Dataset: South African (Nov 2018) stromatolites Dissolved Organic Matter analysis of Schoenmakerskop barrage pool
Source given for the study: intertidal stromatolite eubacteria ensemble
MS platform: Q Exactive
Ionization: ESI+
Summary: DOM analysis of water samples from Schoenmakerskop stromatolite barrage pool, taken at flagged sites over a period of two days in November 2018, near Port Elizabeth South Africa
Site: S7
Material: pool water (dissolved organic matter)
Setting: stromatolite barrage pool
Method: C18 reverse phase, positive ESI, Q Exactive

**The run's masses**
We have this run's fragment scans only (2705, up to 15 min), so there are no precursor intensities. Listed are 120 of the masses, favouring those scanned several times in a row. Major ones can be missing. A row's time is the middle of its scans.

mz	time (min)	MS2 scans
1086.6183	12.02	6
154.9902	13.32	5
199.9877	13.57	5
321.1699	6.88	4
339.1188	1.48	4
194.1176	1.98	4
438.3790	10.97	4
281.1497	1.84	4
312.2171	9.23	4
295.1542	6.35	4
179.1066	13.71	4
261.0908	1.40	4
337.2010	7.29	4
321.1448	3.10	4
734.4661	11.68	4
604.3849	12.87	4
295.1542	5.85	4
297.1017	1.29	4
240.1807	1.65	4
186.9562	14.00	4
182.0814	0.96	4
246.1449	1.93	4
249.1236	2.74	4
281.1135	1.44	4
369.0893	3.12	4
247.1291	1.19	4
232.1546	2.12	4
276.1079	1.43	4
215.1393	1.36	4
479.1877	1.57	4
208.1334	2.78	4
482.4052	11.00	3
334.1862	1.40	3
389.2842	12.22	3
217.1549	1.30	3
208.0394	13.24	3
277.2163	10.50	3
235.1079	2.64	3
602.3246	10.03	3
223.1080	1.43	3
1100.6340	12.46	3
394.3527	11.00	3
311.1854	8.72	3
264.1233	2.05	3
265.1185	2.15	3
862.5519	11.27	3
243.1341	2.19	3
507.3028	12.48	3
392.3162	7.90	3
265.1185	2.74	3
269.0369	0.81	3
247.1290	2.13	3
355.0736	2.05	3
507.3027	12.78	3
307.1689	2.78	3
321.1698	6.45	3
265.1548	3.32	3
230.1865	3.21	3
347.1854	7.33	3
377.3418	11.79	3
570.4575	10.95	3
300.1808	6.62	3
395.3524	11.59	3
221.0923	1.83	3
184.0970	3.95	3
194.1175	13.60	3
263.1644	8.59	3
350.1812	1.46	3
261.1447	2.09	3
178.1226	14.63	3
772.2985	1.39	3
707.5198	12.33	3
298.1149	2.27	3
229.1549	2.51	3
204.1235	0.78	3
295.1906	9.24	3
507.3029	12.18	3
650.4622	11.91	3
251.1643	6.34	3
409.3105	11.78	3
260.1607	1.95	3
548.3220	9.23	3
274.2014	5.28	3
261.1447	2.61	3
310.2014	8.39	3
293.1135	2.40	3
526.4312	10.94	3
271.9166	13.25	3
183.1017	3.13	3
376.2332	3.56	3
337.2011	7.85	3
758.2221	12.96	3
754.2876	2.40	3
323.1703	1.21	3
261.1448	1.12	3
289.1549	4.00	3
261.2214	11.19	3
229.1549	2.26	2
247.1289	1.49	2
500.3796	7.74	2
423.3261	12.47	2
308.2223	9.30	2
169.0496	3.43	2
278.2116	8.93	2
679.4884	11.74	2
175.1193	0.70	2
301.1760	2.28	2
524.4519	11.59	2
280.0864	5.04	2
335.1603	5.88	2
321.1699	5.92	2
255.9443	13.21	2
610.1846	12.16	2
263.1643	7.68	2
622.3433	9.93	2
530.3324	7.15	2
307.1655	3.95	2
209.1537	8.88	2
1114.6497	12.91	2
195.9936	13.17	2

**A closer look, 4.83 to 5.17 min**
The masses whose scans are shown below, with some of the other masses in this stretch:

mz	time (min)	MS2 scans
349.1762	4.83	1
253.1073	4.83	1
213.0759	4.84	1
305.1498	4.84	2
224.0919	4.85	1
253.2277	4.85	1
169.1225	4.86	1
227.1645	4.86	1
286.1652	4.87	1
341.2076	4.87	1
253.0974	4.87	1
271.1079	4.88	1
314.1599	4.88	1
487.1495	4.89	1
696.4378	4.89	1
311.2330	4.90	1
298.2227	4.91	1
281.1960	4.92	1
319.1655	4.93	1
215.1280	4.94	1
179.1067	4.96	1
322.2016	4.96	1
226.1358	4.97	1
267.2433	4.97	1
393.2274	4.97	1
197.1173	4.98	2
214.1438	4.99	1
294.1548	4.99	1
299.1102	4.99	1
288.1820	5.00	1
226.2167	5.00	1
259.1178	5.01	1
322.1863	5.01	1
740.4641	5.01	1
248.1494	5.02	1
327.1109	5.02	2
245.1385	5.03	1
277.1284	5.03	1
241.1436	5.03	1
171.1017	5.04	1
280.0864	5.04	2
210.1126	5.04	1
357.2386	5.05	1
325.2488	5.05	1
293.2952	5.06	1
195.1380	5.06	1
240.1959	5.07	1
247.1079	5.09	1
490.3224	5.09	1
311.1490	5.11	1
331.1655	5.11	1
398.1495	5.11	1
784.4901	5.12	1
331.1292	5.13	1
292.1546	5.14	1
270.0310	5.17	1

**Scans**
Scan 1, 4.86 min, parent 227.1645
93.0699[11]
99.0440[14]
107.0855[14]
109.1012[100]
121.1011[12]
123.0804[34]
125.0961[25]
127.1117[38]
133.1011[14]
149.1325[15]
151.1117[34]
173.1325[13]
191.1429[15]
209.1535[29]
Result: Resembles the [M+H]+ spectrum of 7-methylidene-10-oxo-4-propan-2-ylundec-5-enoic acid (C=C(C=CC(CCC(=O)O)C(C)C)CCC(C)=O, m/z 253.1798); the precursor differs by -C2H2. Likely C13H22O3, observed as [M+H]+. Treat the relationship as a lead only.
Assigned peaks:
  209.1535 C13H21O2+ (loss of H2O)
  191.1429 C13H19O+ (loss of 2 H2O)
  173.1325 C13H17+ (loss of 3 H2O)
  151.1117 C10H15O+ (loss of C3H8O2)
  149.1325 C11H17+ (loss of C2H6O3)
  127.1117 C8H15O+
  109.1012 C8H13+
  107.0855 C8H11+
  99.0440 C5H7O2+
  93.0699 C7H9+

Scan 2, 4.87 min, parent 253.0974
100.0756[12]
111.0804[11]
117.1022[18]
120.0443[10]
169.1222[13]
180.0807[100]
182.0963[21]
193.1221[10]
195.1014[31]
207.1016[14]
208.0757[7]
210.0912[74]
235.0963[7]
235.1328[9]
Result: Ion C15H13N2O2+, likely [M+H]+ of C15H12N2O2; structure open.
Assigned peaks:
  210.0912 C14H12NO+ (loss of HNCO)
  208.0757 C14H10NO+ (loss of CH3NO)
  182.0963 C13H12N+ (loss of C2HNO2)
  180.0807 C13H10N+ (loss of C2H3NO2)
  120.0443 C7H6NO+
Possible structures for C15H12N2O2 [M+H]+ (probability):
  0.21 Oxcarbazepine, NC(=O)N1c2ccccc2CC(=O)c2ccccc21
  0.07 Carbamazepine-10,11-epoxide, NC(=O)N1c2ccccc2C2OC2c2ccccc21
  0.05 NC(=O)N1C2=CC3OC3C=C2C=Cc2ccccc21
  0.67 something else

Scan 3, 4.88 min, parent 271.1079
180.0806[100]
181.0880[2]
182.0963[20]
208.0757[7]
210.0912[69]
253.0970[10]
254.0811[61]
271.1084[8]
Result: Putatively 10,11-Dihydro-10,11-dihydroxycarbamazepine (C15H14N2O3, [M+H]+): c12ccccc1N(C(N)=O)c1ccccc1C(O)C2O. (Organoheterocyclic compounds > Benzazepines).
Assigned peaks:
  271.1084 precursor
  254.0811 C15H12NO3+ (loss of NH3)
  253.0970 C15H13N2O2+ (loss of H2O)
  210.0912 C14H12NO+ (loss of CH3NO2)
  208.0757 C14H10NO+ (loss of CH5NO2)
  182.0963 C13H12N+ (loss of C2H3NO3)
  180.0806 C13H10N+ (loss of C2H5NO3)

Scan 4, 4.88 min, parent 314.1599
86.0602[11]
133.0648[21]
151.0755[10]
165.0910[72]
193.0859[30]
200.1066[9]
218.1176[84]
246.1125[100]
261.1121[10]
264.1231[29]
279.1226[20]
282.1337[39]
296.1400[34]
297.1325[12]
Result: Tentative composition C15H24NO6+.
Assigned peaks:
  297.1325 C15H21O6+ (loss of NH3)
  282.1337 C14H20NO5+ (loss of CH4O)
  279.1226 C15H19O5+ (loss of H2O + NH3)
  264.1231 C14H18NO4+
  261.1121 C15H17O4+ (loss of 2 H2O + NH3)
  246.1125 C14H16NO3+
  218.1176 C13H16NO2+
  200.1066 C13H14NO+
  193.0859 C11H13O3+
  165.0910 C10H13O2+
  151.0755 C9H11O2+
  133.0648 C9H9O+

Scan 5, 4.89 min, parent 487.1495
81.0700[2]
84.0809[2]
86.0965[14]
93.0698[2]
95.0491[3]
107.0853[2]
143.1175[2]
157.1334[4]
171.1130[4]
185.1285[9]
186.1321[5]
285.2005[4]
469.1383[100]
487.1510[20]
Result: Mass differences fit H2O to 469.1383. Candidate ion formulas, none certain: C27H23N2O7+ 0.67; C19H27N4O9S+ 0.14. If right, neutral C27H22N2O7, [M+H]+. Under C27H23N2O7+: fragment formulas: 469.1383 C27H21N2O6+, 86.0965 C5H12N+.

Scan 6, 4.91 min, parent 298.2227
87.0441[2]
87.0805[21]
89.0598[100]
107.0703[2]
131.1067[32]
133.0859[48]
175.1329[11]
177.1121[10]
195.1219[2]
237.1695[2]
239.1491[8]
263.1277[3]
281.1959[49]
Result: Ion C13H32NO6+, likely [M+NH4]+ of C13H28O6; structure open.
Assigned peaks:
  281.1959 C13H29O6+ (loss of NH3)
  239.1491 C10H23O6+ (loss of C3H9N)
  131.1067 C7H15O2+
  89.0598 C4H9O2+
  87.0805 C5H11O+
Possible structures for C13H28O6 [M+NH4]+ (probability):
  0.46 2-[2-[2-[2-(2-propoxyethoxy)ethoxy]ethoxy]ethoxy]ethanol, CCCOCCOCCOCCOCCOCCO
  0.54 something else

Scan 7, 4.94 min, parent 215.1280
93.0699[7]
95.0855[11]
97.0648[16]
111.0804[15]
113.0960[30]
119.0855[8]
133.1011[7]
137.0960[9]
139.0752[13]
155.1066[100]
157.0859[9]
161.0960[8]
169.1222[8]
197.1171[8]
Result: Composition C11H19O4+; not identified further. Class: Keto acids and derivatives.
Assigned peaks:
  197.1171 C11H17O3+ (loss of H2O)
  169.1222 C10H17O2+ (loss of CH2O2)
  161.0960 C11H13O+ (loss of 3 H2O)
  157.0859 C8H13O3+ (loss of C3H6O)
  155.1066 C9H15O2+ (loss of C2H4O2)
  139.0752 C8H11O2+ (loss of C3H8O2)
  137.0960 C9H13O+ (loss of C2H6O3)
  119.0855 C9H11+
  113.0960 C7H13O+
  111.0804 C7H11O+
  97.0648 C6H9O+
  95.0855 C7H11+
  93.0699 C7H9+

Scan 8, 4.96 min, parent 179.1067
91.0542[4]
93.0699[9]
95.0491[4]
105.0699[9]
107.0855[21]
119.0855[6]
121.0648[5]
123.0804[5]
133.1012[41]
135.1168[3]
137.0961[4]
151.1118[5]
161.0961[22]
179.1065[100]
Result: Composition C11H15O2+; not identified further. May be an in-source fragment.
Assigned peaks:
  179.1065 precursor
  161.0961 C11H13O+ (loss of H2O)
  151.1118 C10H15O+ (loss of CO)
  137.0961 C9H13O+ (loss of C2H2O)
  135.1168 C10H15+ (loss of CO2)
  121.0648 C8H9O+ (loss of C3H6O)
  119.0855 C9H11+ (loss of C2H4O2)
  107.0855 C8H11+ (loss of C3H4O2)
  105.0699 C8H9+ (loss of C3H6O2)
  95.0491 C6H7O+ (loss of C5H8O)
  93.0699 C7H9+ (loss of C4H6O2)
  91.0542 C7H7+ (loss of C4H8O2)

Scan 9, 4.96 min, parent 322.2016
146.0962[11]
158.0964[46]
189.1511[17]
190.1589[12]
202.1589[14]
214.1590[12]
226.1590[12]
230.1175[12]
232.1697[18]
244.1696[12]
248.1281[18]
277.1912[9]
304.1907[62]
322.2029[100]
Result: Composition C18H28NO4+; not identified further.
Assigned peaks:
  322.2029 precursor
  304.1907 C18H26NO3+ (loss of H2O)
  248.1281 C14H18NO3+ (loss of C4H10O)
  244.1696 C16H22NO+ (loss of C2H6O3)
  232.1697 C15H22NO+ (loss of C3H6O3)
  226.1590 C16H20N+
  214.1590 C15H20N+
  202.1589 C14H20N+
  190.1589 C13H20N+
  189.1511 C13H19N+•
  158.0964 C11H12N+
  146.0962 C10H12N+

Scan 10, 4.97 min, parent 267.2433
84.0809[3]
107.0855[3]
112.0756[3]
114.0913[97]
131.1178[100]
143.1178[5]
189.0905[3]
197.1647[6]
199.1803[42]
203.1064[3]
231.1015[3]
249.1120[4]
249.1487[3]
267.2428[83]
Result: Ion C16H31N2O+, likely [M+H]+ of C16H30N2O; structure open.
Assigned peaks:
  267.2428 precursor
  199.1803 C11H23N2O+ (loss of C5H8)
  197.1647 C11H21N2O+ (loss of C5H10)
  143.1178 C7H15N2O+
  131.1178 C6H15N2O+
  114.0913 C6H12NO+

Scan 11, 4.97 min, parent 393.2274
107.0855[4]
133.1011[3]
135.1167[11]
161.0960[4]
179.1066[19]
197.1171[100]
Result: Composition C22H33O6+; not identified further.
Assigned peaks:
  197.1171 C11H17O3+
  179.1066 C11H15O2+
  161.0960 C11H13O+
  135.1167 C10H15+

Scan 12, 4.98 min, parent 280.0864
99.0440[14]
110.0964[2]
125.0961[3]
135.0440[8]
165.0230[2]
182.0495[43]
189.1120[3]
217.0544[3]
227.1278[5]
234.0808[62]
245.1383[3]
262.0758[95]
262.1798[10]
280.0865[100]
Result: Ion C11H14N5O2S+, likely [M+H]+ of C11H13N5O2S; structure open. Class: Imidazopyrimidines.
Assigned peaks:
  280.0865 precursor
  262.0758 C11H12N5OS+ (loss of H2O)
  234.0808 C10H12N5S+ (loss of CH2O2)
  182.0495 C6H8N5S+ (loss of C5H6O2)
  135.0440 C8H7O2+
  99.0440 C5H7O2+
Possible structures for C11H13N5O2S [M+H]+ (probability):
  0.22 CSc1nc(NCC=C(C)C(=O)O)c2[nH]cnc2n1 (in silico)
  0.78 something else

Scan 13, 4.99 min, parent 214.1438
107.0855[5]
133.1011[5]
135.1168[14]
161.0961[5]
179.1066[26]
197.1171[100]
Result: Likely Loliolide, CC1(C)CC(O)CC2(C)OC(=O)C=C12 (C11H16O3, [M+NH4]+).
Assigned peaks:
  197.1171 C11H17O3+ (loss of NH3)
  179.1066 C11H15O2+ (loss of H2O + NH3)
  161.0961 C11H13O+ (loss of 2 H2O + NH3)
  135.1168 C10H15+ (loss of CH5NO3)
  107.0855 C8H11+
Possible structures for C11H16O3 [M+NH4]+ (probability):
  0.77 Loliolide, CC1(C)CC(O)CC2(C)OC(=O)C=C12
  0.07 8-hydroxy-5,5-dimethyl-4-oxatricyclo[5.2.1.02,6]decan-3-one, CC1(C)OC(=O)C2C3CC(O)C(C3)C21
  0.16 something else

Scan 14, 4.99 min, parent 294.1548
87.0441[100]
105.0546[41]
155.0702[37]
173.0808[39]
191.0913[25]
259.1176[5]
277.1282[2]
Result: Composition C12H24NO7+; not identified further. Class: Carboxylic acids and derivatives.
Assigned peaks:
  259.1176 C12H19O6+ (loss of H2O + NH3)
  191.0913 C8H15O5+
  173.0808 C8H13O4+
  155.0702 C8H11O3+
  105.0546 C4H9O3+
  87.0441 C4H7O2+

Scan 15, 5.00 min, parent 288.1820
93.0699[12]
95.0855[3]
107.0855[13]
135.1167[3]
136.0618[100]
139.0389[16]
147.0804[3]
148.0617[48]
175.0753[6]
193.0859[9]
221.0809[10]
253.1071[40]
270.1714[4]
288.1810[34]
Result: By mass alone: 148.0617 C6H6N5+, 136.0618 C5H6N5+, 107.0855 C8H11+, 93.0699 C7H9+.

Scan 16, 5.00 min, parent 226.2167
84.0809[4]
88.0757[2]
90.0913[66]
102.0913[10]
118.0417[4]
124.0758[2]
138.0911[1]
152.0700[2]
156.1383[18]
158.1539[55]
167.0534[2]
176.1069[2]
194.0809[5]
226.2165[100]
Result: Composition C14H28NO+; not identified further.
Assigned peaks:
  226.2165 precursor
  158.1539 C9H20NO+ (loss of C5H8)
  156.1383 C9H18NO+ (loss of C5H10)
  102.0913 C5H12NO+
  90.0913 C4H12NO+
  84.0809 C5H10N+

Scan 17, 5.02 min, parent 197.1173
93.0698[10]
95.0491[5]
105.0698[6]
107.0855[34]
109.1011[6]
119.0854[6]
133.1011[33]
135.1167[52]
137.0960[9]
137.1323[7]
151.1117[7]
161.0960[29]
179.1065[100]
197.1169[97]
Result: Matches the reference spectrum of Loliolide. Formula C11H16O3, ion [M+H]+, structure OC1CC(C)(C)C2=CC(=O)OC2(C)C1. Regioisomers cannot be ruled out by MS2. Belongs to Organoheterocyclic compounds / Benzofurans.
Assigned peaks:
  197.1169 precursor
  179.1065 C11H15O2+ (loss of H2O)
  161.0960 C11H13O+ (loss of 2 H2O)
  151.1117 C10H15O+ (loss of CH2O2)
  137.0960 C9H13O+ (loss of C2H4O2)
  135.1167 C10H15+ (loss of CH2O3)
  119.0854 C9H11+ (loss of C2H6O3)
  109.1011 C8H13+ (loss of C3H4O3)
  107.0855 C8H11+ (loss of C3H6O3)
  105.0698 C8H9+ (loss of C3H8O3)
  95.0491 C6H7O+
  93.0698 C7H9+

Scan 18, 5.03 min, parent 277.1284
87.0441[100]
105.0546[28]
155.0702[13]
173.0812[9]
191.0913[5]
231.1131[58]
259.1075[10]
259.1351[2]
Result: [M+H]+ of C12H20O7; a weak lead is 3R-[3R-(3R-Hydroxybutyryloxy)-butyryloxy)buteric acid, CC(O)CC(=O)OC(C)CC(=O)OC(C)CC(=O)O or something close to it.
Assigned peaks:
  191.0913 C8H15O5+ (loss of C4H6O2)
  173.0812 C8H13O4+
  155.0702 C8H11O3+
  105.0546 C4H9O3+
  87.0441 C4H7O2+
Possible structures for C12H20O7 [M+H]+ (probability):
  0.37 3R-[3R-(3R-Hydroxybutyryloxy)-butyryloxy)buteric acid, CC(O)CC(=O)OC(C)CC(=O)OC(C)CC(=O)O
  0.63 something else

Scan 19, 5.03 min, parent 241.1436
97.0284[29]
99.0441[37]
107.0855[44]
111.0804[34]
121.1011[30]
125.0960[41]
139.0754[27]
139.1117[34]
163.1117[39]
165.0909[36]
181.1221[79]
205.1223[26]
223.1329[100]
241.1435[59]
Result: Ion C13H21O4+, likely [M+H]+ of C13H20O4; structure open.
Assigned peaks:
  241.1435 precursor
  223.1329 C13H19O3+ (loss of H2O)
  205.1223 C13H17O2+ (loss of 2 H2O)
  181.1221 C11H17O2+ (loss of C2H4O2)
  165.0909 C10H13O2+ (loss of C3H8O2)
  163.1117 C11H15O+ (loss of C2H6O3)
  139.1117 C9H15O+
  139.0754 C8H11O2+
  125.0960 C8H13O+
  111.0804 C7H11O+
  107.0855 C8H11+
  99.0441 C5H7O2+
  97.0284 C5H5O2+

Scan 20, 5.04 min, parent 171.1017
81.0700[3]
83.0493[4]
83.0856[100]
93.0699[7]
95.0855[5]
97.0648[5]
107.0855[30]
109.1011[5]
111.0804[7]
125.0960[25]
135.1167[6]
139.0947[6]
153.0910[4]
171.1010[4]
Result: Composition C9H15O3+; not identified further. Class: Lactones.
Assigned peaks:
  171.1010 precursor
  153.0910 C9H13O2+ (loss of H2O)
  125.0960 C8H13O+ (loss of CH2O2)
  111.0804 C7H11O+ (loss of C2H4O2)
  109.1011 C8H13+ (loss of CH2O3)
  107.0855 C8H11+ (loss of CH2O2 + H2O)
  97.0648 C6H9O+ (loss of C3H6O2)
  95.0855 C7H11+ (loss of C2H4O3)
  93.0699 C7H9+ (loss of C2H6O3)
  83.0856 C6H11+ (loss of C3H4O3)
  83.0493 C5H7O+ (loss of C4H8O2)

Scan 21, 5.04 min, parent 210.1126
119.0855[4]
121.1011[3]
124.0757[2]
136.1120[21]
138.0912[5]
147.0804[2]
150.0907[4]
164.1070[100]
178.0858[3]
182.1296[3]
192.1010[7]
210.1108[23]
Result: Ion C11H16NO3+, likely [M+H]+ of C11H15NO3; structure open.
Assigned peaks:
  210.1108 precursor
  192.1010 C11H14NO2+ (loss of H2O)
  164.1070 C10H14NO+ (loss of CH2O2)
  150.0907 C9H12NO+ (loss of C2H4O2)
  138.0912 C8H12NO+ (loss of C3H4O2)
  136.1120 C9H14N+ (loss of C2H2O3)
  119.0855 C9H11+ (loss of C2H5NO3)

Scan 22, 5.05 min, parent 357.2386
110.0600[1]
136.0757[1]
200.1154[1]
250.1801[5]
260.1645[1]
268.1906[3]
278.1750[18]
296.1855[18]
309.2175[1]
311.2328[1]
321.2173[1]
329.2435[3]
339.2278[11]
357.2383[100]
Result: Composition C18H33N2O5+; not identified further.
Assigned peaks:
  357.2383 precursor
  339.2278 C18H31N2O4+ (loss of H2O)
  329.2435 C17H33N2O4+ (loss of CO)
  321.2173 C18H29N2O3+ (loss of 2 H2O)
  309.2175 C17H29N2O3+ (loss of CH4O2)
  296.1855 C16H26NO4+ (loss of C2H7NO)
  278.1750 C16H24NO3+
  268.1906 C15H26NO3+ (loss of C3H7NO2)
  250.1801 C15H24NO2+
  136.0757 C8H10NO+
  110.0600 C6H8NO+

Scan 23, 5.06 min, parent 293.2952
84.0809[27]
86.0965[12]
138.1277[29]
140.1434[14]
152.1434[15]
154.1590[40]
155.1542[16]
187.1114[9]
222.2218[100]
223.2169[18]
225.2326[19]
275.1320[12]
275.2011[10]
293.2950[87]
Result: Composition C19H37N2+; not identified further.
Assigned peaks:
  293.2950 precursor
  225.2326 C14H29N2+ (loss of C5H8)
  223.2169 C14H27N2+ (loss of C5H10)
  222.2218 C15H28N+ (loss of C4H9N)
  155.1542 C9H19N2+
  154.1590 C10H20N+
  152.1434 C10H18N+
  140.1434 C9H18N+
  138.1277 C9H16N+
  86.0965 C5H12N+
  84.0809 C5H10N+

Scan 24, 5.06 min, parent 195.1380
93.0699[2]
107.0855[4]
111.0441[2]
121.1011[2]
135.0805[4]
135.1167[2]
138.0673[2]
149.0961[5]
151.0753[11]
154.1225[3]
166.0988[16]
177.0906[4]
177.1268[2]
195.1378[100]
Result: Composition C12H19O2+; not identified further.
Assigned peaks:
  195.1378 precursor
  177.1268 C12H17O+ (loss of H2O)
  166.0988 C10H14O2+•
  151.0753 C9H11O2+ (loss of C3H8)
  149.0961 C10H13O+ (loss of C2H6O)
  138.0673 C8H10O2+•
  135.1167 C10H15+ (loss of C2H4O2)
  135.0805 C9H11O+ (loss of C3H8O)
  111.0441 C6H7O2+ (loss of C6H12)
  107.0855 C8H11+ (loss of C4H8O2)
  93.0699 C7H9+

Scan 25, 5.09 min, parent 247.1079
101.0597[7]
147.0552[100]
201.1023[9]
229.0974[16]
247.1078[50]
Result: Ion C13H15N2O3+, likely [M+H]+ of C13H14N2O3; structure open.
Assigned peaks:
  247.1078 precursor
  229.0974 C13H13N2O2+ (loss of H2O)
  201.1023 C12H13N2O+ (loss of CH2O2)
  147.0552 C8H7N2O+
  101.0597 C5H9O2+
Possible structures for C13H14N2O3 [M+H]+ (probability):
  0.06 5-(4-oxoquinazolin-3-yl)pentanoic acid, O=C(O)CCCCn1cnc2ccccc2c1=O
  0.04 2,2-dimethyl-3-(4-oxoquinazolin-3-yl)propanoic acid, CC(C)(Cn1cnc2ccccc2c1=O)C(=O)O
  0.90 something else

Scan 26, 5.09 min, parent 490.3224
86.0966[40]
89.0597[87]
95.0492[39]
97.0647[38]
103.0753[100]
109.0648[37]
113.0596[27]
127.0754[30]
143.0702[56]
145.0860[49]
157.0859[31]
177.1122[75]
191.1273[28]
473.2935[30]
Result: Composition C21H48NO11+; not identified further. Class: Organooxygen compounds.
Assigned peaks:
  191.1273 C9H19O4+
  177.1122 C8H17O4+
  157.0859 C8H13O3+
  143.0702 C7H11O3+
  127.0754 C7H11O2+
  113.0596 C6H9O2+
  109.0648 C7H9O+
  103.0753 C5H11O2+
  97.0647 C6H9O+
  95.0492 C6H7O+
  89.0597 C4H9O2+

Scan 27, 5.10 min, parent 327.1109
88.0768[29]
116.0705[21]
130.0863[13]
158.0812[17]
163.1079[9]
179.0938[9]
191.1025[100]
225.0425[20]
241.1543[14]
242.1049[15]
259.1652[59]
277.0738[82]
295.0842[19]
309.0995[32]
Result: Ion C15H20ClN2O4+, likely [M+H]+ of C15H19ClN2O4; structure open. A better scan would help confirm this.
Assigned peaks:
  309.0995 C15H18ClN2O3+ (loss of H2O)
  295.0842 C14H16ClN2O3+ (loss of CH4O)
  277.0738 C14H14ClN2O2+
  242.1049 C14H14N2O2+•
  225.0425 C10H10ClN2O2+
  191.1025 C7H15N2O4+
  179.0938 C7H16ClN2O+
  163.1079 C6H15N2O3+
  158.0812 C7H12NO3+
  130.0863 C6H12NO2+
  116.0705 C5H10NO2+

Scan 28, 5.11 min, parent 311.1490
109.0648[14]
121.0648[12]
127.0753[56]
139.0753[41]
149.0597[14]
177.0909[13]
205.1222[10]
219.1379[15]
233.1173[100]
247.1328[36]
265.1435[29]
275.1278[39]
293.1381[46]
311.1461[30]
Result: Ion C16H23O6+, likely [M+H]+ of C16H22O6; structure open.
Assigned peaks:
  311.1461 precursor
  293.1381 C16H21O5+ (loss of H2O)
  275.1278 C16H19O4+ (loss of 2 H2O)
  265.1435 C15H21O4+ (loss of CH2O2)
  247.1328 C15H19O3+ (loss of CH2O2 + H2O)
  233.1173 C14H17O3+ (loss of C2H6O3)
  219.1379 C14H19O2+ (loss of C2H4O4)
  205.1222 C13H17O2+
  177.0909 C11H13O2+
  149.0597 C9H9O2+
  139.0753 C8H11O2+
  127.0753 C7H11O2+
  121.0648 C8H9O+
  109.0648 C7H9O+

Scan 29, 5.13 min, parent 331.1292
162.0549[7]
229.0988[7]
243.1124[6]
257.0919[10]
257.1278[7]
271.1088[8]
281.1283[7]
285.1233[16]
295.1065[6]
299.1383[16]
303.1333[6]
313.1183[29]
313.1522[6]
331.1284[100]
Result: Composition C17H19N2O5+; not identified further.
Assigned peaks:
  331.1284 precursor
  313.1183 C17H17N2O4+ (loss of H2O)
  303.1333 C16H19N2O4+ (loss of CO)
  285.1233 C16H17N2O3+ (loss of CH2O2)
  257.1278 C15H17N2O2+ (loss of C2H2O3)
  257.0919 C14H13N2O3+ (loss of C3H6O2)
  243.1124 C14H15N2O2+ (loss of C3H4O3)
  162.0549 C9H8NO2+

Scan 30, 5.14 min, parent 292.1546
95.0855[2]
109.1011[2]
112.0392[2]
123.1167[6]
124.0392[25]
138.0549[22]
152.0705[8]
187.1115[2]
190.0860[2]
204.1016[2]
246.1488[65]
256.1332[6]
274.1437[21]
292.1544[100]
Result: Ion C16H22NO4+, likely [M+H]+ of C16H21NO4; structure open.
Assigned peaks:
  292.1544 precursor
  274.1437 C16H20NO3+ (loss of H2O)
  256.1332 C16H18NO2+ (loss of 2 H2O)
  246.1488 C15H20NO2+ (loss of CH2O2)
  152.0705 C8H10NO2+
  138.0549 C7H8NO2+
  124.0392 C6H6NO2+
  123.1167 C9H15+

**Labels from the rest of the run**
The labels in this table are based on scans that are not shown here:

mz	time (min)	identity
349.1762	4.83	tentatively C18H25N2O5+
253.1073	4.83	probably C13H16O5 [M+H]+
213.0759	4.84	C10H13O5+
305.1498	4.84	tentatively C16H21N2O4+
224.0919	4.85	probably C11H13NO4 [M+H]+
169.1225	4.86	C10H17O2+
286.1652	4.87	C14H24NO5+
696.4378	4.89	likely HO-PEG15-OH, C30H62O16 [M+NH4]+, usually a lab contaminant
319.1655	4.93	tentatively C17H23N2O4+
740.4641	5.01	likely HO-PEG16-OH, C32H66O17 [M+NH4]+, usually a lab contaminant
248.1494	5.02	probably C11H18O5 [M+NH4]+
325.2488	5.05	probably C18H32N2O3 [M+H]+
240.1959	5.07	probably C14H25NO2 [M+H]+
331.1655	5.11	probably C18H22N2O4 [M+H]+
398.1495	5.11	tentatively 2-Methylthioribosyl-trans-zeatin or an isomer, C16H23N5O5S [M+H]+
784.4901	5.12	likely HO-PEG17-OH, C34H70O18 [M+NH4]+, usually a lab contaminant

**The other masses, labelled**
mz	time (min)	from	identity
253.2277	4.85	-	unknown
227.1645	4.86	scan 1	probably C13H22O3 [M+H]+
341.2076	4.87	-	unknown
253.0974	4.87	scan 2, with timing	probably [M+H-H2O]+ of the molecule that gives 271.1079 (putatively 10,11-Dihydro-10,11-dihydroxycarbamazepine)
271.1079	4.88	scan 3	putatively 10,11-Dihydro-10,11-dihydroxycarbamazepine, C15H14N2O3 [M+H]+
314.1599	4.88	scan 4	tentatively C15H24NO6+
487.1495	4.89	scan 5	unknown
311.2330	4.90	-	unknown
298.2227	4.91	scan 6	probably C13H28O6 [M+NH4]+, in a PEG-type series, so probably a contaminant
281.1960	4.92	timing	probably [M+H]+ of the molecule that gives 298.2227 (C13H28O6), in a PEG-type series, so probably a contaminant
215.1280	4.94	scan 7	C11H19O4+
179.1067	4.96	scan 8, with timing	probably [M+H-H2O]+ of the molecule that gives 214.1438 (likely Loliolide)
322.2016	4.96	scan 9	C18H28NO4+
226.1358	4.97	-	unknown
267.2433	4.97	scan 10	probably C16H30N2O [M+H]+
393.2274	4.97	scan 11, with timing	probably [2M+H]+ of the molecule that gives 214.1438 (likely Loliolide)
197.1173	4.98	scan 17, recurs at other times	putatively Loliolide, C11H16O3 [M+H]+ (perhaps background, or a peak's tail)
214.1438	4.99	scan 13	likely Loliolide, C11H16O3 [M+NH4]+
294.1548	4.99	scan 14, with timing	probably [M+NH4]+ of the molecule that gives 277.1284 (C12H20O7)
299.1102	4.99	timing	probably [M+Na]+ of the molecule that gives 277.1284 (C12H20O7)
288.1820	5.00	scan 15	unknown
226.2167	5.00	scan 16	C14H28NO+
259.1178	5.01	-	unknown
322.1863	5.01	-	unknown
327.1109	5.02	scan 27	probably C15H19ClN2O4 [M+H]+
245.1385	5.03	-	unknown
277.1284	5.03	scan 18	tentatively 3R-[3R-(3R-Hydroxybutyryloxy)-butyryloxy)buteric acid or an isomer, C12H20O7 [M+H]+
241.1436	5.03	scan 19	probably C13H20O4 [M+H]+
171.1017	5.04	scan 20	C9H15O3+
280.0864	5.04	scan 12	probably C11H13N5O2S [M+H]+
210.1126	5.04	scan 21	probably C11H15NO3 [M+H]+
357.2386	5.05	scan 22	C18H33N2O5+
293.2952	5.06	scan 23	C19H37N2+
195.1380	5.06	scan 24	C12H19O2+
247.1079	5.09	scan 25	probably C13H14N2O3 [M+H]+
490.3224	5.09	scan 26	C21H48NO11+
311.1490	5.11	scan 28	probably C16H22O6 [M+H]+
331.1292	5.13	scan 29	C17H19N2O5+
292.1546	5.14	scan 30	probably C16H21NO4 [M+H]+
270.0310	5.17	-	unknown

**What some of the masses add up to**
- At 4.88 min, 2 masses probably come from one molecule, putatively 10,11-Dihydro-10,11-dihydroxycarbamazepine (C15H14N2O3): 271.1079 [M+H]+ and 253.0974 [M+H-H2O]+.
- At 4.91 min, 2 masses probably come from one molecule, C13H28O6, in a PEG-type series, so probably a contaminant: 298.2227 [M+NH4]+ and 281.1960 [M+H]+.
- At 4.99 min, 3 masses probably come from one molecule, likely Loliolide (C11H16O3): 214.1438 [M+NH4]+, 179.1067 [M+H-H2O]+ and 393.2274 [2M+H]+.
- At 5.03 min, 3 masses probably come from one molecule, tentatively 3R-[3R-(3R-Hydroxybutyryloxy)-butyryloxy)buteric acid or an isomer (C12H20O7): 277.1284 [M+H]+, 299.1102 [M+Na]+ and 294.1548 [M+NH4]+.